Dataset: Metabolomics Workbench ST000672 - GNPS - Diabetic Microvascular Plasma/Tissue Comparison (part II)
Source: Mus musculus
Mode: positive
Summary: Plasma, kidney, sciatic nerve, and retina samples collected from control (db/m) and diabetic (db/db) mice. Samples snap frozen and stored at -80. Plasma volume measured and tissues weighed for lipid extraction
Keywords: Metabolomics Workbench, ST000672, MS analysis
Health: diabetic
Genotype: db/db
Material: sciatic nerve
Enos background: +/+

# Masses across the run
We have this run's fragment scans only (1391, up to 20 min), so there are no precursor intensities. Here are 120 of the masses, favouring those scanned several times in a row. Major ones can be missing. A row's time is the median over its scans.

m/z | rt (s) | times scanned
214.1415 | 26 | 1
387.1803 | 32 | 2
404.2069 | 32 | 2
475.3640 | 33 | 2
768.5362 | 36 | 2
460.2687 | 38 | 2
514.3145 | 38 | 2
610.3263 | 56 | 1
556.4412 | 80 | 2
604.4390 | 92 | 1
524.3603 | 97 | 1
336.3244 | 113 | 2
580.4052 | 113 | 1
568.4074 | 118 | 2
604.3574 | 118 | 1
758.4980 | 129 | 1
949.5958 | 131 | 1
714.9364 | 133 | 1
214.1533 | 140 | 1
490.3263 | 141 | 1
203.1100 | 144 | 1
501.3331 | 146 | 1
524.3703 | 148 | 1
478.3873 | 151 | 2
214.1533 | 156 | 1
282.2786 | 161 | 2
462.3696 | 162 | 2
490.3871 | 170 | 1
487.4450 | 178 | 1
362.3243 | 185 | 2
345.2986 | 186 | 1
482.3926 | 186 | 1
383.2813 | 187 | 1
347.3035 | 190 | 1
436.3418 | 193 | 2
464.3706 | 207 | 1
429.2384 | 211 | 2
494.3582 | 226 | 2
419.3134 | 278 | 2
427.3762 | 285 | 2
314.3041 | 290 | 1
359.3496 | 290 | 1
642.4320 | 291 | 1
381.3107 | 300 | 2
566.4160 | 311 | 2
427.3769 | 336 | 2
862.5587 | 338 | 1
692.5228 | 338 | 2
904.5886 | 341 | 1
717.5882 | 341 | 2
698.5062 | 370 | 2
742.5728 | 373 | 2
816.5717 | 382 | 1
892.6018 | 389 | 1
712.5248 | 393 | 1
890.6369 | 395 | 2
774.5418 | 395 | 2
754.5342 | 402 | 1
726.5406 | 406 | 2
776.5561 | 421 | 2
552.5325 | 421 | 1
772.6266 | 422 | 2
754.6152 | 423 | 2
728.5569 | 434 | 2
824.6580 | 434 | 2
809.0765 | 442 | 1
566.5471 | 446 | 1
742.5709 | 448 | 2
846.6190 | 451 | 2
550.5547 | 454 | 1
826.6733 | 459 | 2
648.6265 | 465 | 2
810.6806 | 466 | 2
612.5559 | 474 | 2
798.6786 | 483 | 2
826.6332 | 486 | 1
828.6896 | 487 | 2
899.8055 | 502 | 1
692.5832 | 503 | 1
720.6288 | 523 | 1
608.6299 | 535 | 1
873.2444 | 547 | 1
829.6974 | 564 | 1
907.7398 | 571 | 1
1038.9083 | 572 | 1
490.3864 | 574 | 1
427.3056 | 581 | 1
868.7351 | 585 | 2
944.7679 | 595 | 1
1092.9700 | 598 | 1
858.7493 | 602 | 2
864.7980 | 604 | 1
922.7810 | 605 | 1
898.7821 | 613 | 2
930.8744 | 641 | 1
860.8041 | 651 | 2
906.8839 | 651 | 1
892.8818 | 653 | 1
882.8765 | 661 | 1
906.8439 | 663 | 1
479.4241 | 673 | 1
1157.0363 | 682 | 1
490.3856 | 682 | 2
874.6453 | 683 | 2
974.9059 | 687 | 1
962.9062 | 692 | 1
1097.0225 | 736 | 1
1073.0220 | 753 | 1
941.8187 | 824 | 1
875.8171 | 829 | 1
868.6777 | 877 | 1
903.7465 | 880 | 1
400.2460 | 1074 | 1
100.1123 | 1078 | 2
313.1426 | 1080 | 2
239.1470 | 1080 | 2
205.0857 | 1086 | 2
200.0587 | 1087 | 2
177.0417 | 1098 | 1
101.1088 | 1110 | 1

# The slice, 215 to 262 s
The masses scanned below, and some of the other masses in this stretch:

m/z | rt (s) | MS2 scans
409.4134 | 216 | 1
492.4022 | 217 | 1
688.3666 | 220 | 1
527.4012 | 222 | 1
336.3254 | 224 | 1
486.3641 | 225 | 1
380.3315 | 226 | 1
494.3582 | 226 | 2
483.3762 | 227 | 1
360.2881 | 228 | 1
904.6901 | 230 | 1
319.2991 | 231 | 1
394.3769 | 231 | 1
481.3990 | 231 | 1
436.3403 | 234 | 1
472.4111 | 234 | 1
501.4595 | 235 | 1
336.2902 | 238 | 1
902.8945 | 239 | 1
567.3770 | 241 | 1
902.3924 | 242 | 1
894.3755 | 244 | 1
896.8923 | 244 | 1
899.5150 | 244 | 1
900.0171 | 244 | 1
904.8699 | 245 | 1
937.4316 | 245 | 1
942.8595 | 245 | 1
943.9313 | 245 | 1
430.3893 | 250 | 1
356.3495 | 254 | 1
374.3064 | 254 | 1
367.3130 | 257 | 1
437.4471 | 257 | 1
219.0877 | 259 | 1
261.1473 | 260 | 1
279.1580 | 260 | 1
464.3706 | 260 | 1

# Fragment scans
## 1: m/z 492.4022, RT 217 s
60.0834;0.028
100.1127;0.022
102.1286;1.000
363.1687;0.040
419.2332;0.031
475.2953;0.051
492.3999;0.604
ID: Small ions: 102.1286 C6H16N+. Formula candidates: C30H54NO4+ 0.62. If right, neutral C30H53NO4, [M+H]+. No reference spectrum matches.

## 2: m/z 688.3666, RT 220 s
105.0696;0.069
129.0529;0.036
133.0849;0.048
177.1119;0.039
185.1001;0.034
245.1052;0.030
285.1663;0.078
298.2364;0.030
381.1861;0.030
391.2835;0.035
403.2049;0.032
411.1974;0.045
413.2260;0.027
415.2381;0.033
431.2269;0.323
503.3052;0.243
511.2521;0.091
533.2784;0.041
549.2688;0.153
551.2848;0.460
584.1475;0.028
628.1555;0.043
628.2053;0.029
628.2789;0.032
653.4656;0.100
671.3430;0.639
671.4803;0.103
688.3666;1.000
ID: Neutral losses: NH3 to 671.3430. Small ions: 105.0696 C8H9+. Formula candidates: C32H59NNaO11S+ 0.26. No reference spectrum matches.

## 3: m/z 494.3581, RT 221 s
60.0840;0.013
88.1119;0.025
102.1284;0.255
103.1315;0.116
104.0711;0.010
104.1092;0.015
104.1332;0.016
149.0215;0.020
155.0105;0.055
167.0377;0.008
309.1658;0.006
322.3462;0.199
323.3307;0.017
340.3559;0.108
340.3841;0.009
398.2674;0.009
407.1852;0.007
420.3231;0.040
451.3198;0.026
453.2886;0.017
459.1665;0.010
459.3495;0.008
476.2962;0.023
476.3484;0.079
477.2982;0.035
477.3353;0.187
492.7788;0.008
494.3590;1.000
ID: Likely the lipid LPE O-20:1 (C25H52NO6P, [M+H]+). This scan alone may not settle the call. Estimated probability 0.73.
Assigned peaks: 88.1119 C5H14N+ | 102.1284 C6H16N+ | 104.0711 C4H10NO2+ | 155.0105 C3H8O5P+ | 322.3462 C22H44N+ | 323.3307 C22H43O+ | 340.3559 C22H46NO+ | 420.3231 C22H47NO4P+ (loss of C3H6O2) | 451.3198 C23H48O6P+ (loss of C2H5N) | 476.3484 C25H51NO5P+ (loss of H2O) | 477.3353 C25H50O6P+ (loss of NH3) | 494.3590 C25H53NO6P+ (precursor)

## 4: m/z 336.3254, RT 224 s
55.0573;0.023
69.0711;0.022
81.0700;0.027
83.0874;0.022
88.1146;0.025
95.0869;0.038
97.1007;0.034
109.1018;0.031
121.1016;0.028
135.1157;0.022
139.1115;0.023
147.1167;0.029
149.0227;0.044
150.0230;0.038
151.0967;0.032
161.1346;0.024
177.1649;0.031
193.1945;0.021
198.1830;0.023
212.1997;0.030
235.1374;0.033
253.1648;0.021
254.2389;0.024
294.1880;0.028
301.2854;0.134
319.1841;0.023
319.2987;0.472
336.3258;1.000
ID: Ion formula probably C22H42NO+. Estimated probability 0.80.
Assigned peaks: 81.0700 C6H9+ | 97.1007 C7H13+ | 109.1018 C8H13+ | 121.1016 C9H13+ | 139.1115 C9H15O+ | 147.1167 C11H15+ | 177.1649 C13H21+ | 193.1945 C14H25+ | 212.1997 C13H26NO+ | 319.2987 C22H39O+ (loss of NH3) | 336.3258 C22H42NO+ (precursor)

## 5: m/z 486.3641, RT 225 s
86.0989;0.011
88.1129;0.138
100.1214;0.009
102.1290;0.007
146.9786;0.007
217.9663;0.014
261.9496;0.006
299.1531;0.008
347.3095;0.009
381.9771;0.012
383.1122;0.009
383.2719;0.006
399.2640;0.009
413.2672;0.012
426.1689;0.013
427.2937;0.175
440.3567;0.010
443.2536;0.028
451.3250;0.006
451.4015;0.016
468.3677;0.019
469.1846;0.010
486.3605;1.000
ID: Neutral losses: C3H9N to 427.2937. Small ions: 88.1129 C5H14N+. Formula candidates: C29H48N3O3+ 0.13. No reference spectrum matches.

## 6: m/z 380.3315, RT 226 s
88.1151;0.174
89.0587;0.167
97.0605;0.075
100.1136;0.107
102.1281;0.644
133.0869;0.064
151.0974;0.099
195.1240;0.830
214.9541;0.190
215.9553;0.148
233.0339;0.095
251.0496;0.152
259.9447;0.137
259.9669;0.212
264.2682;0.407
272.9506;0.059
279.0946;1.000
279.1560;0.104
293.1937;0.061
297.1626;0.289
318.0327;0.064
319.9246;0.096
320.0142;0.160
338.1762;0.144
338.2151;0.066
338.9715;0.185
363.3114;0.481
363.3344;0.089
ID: Small ions: 133.0869 C6H13O3+, 102.1281 C6H16N+. Formula: undetermined. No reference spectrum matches.

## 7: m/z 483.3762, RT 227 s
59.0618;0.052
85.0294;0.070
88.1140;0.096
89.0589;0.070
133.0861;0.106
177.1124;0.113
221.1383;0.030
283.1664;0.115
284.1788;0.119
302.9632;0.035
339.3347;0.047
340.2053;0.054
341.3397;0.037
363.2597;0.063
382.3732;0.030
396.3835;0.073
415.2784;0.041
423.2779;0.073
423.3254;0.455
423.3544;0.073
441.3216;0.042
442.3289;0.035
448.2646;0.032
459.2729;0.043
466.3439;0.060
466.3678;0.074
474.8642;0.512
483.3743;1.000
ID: Small ions: 89.0589 C4H9O2+, 85.0294 C4H5O2+. Formula: undetermined. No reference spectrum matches.

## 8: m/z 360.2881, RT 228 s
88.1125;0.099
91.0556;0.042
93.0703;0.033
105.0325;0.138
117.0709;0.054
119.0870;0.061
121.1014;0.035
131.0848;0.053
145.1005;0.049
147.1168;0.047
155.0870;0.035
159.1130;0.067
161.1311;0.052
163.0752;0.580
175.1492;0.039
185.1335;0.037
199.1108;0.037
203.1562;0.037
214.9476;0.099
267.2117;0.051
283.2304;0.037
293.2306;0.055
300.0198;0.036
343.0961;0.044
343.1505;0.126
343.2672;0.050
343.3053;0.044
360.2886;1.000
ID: Ion formula probably C23H38NO2+. This scan alone may not settle the call. Estimated probability 0.75.
Assigned peaks: 88.1125 C5H14N+ | 93.0703 C7H9+ | 105.0325 C7H5O+ | 117.0709 C9H9+ | 121.1014 C9H13+ | 131.0848 C10H11+ | 145.1005 C11H13+ | 147.1168 C11H15+ | 163.0752 C10H11O2+ | 175.1492 C13H19+ | 185.1335 C14H17+ | 267.2117 C20H27+ | 360.2886 C23H38NO2+ (precursor)

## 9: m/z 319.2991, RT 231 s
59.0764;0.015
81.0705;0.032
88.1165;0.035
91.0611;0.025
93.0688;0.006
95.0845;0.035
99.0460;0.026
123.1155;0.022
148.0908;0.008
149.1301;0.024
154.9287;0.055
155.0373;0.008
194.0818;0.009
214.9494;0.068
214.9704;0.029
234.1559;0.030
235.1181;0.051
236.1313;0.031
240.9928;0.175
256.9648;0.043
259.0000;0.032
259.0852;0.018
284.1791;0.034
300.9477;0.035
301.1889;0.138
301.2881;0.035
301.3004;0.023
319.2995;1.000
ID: Ion formula probably C22H39O+. Another ion of the same compound would help confirm this.

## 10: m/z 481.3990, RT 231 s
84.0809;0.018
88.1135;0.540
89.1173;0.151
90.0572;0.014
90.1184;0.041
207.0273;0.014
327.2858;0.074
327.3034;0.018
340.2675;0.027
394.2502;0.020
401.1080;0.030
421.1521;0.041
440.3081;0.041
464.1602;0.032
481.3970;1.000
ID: Ion formula probably C28H53N2O4+. Another ion of the same compound would help confirm this.

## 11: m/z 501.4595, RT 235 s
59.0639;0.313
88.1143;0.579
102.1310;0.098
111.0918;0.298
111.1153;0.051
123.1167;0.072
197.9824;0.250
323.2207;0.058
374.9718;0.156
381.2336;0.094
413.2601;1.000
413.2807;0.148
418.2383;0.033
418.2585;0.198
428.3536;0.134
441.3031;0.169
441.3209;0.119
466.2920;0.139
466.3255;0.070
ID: Small ions: 123.1167 C9H15+, 111.0918 C6H11N2+. Formula: undetermined. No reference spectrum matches.

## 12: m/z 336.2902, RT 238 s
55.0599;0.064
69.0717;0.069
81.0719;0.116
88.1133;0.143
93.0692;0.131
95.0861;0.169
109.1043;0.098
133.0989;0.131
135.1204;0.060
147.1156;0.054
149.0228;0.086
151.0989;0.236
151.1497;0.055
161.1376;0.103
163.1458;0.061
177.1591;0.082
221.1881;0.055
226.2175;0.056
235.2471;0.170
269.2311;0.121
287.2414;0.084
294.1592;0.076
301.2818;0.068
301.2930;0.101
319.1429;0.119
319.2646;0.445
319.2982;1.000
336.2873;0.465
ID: Ion formula probably C21H38NO2+.

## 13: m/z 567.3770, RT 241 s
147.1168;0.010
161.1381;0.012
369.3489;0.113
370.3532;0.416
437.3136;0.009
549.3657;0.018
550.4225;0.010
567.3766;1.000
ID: Likely formula C29H56N2O5S ([M+Na]+, ion C29H56N2NaO5S+). Estimated probability 0.85. Likely class: Fatty Acyls. Another ion of the same compound would help confirm this.

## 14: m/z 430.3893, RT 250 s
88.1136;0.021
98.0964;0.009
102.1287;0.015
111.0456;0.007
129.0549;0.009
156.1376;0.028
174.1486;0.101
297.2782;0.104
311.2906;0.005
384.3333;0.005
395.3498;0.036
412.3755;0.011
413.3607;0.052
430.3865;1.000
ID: The ion is C25H52NO4+. Estimated probability 1.00. Likely class: Fatty Acyls.
Assigned peaks: 98.0964 C6H12N+ | 102.1287 C6H16N+ | 129.0549 C6H9O3+ | 156.1376 C9H18NO+ | 174.1486 C9H20NO2+ | 297.2782 C19H37O2+ | 395.3498 C25H47O3+ (loss of H2O + NH3) | 413.3607 C25H49O4+ (loss of NH3) | 430.3865 C25H52NO4+ (precursor)

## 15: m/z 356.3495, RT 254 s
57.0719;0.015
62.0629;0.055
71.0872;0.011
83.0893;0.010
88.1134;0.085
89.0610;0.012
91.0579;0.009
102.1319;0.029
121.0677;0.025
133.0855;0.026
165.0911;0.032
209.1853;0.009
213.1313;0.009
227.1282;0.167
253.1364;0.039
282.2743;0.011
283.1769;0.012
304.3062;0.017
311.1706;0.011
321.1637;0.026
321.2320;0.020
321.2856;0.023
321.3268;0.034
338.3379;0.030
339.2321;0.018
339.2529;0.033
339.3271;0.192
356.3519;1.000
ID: Ion formula probably C22H46NO2+. This scan alone may not settle the call.

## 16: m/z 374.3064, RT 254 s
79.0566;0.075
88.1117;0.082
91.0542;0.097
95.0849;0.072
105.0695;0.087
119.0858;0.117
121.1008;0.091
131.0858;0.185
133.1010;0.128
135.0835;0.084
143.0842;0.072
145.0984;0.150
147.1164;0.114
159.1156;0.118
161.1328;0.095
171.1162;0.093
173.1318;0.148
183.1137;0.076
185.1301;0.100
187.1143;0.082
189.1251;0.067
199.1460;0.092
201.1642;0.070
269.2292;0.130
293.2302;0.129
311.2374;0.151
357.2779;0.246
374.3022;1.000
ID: Small ions: 161.1328 C12H17+, 147.1164 C11H15+, 133.1010 C10H13+, 131.0858 C10H11+, 121.1008 C9H13+, 119.0858 C9H11+, 105.0695 C8H9+, 95.0849 C7H11+, 91.0542 C7H7+, 88.1117 C5H14N+. Often a marker: 91.0542 (benzyl or tropylium); isomers are possible. Formula candidates: C24H40NO2+ 0.33. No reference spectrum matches.

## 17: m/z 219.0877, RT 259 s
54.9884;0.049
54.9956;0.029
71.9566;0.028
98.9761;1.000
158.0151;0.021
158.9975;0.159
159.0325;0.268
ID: Reads as metal adduct ion. Estimated probability 0.71.

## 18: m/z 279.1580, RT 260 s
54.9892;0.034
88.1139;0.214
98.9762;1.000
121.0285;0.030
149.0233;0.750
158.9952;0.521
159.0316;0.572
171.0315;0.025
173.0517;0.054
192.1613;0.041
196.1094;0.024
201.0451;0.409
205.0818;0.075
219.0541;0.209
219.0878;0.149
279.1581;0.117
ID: Reads as calcium adduct ion (CaC10H27N2O4+). Estimated probability 0.73.

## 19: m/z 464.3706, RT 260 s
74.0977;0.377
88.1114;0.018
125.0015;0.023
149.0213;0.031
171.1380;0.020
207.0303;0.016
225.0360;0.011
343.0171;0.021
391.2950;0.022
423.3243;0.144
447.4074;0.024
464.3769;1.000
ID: Ion formula probably C28H50NO4+. This scan alone may not settle the call.

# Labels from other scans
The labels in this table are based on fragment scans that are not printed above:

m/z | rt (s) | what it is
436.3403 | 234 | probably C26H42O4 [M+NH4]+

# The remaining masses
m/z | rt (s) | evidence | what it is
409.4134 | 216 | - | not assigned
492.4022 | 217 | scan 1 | not assigned
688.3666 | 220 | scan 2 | not assigned
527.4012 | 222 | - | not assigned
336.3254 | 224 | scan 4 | tentatively C22H42NO+
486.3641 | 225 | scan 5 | not assigned
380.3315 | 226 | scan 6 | not assigned
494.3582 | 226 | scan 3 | likely LPE O-20:1, C25H52NO6P [M+H]+
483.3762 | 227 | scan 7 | not assigned
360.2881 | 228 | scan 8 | tentatively C23H38NO2+
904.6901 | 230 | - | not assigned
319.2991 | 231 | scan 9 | tentatively C22H39O+
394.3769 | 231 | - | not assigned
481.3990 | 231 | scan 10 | tentatively C28H53N2O4+
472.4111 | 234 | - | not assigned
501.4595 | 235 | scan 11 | not assigned
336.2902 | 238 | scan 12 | tentatively C21H38NO2+
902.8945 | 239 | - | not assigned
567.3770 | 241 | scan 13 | probably C29H56N2O5S [M+Na]+
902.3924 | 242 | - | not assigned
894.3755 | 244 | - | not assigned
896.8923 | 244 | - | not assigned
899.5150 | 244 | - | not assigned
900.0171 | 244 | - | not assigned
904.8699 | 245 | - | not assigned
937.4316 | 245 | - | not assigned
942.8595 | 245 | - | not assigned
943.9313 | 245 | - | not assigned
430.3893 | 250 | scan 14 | C25H52NO4+
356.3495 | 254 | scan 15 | tentatively C22H46NO2+
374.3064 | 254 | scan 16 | not assigned
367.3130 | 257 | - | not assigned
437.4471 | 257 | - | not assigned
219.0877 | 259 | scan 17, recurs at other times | probably a metal adduct ion (perhaps background, or a peak's tail)
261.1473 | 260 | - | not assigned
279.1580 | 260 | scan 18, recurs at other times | probably a calcium adduct ion (perhaps background, or a peak's tail)
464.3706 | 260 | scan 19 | tentatively C28H50NO4+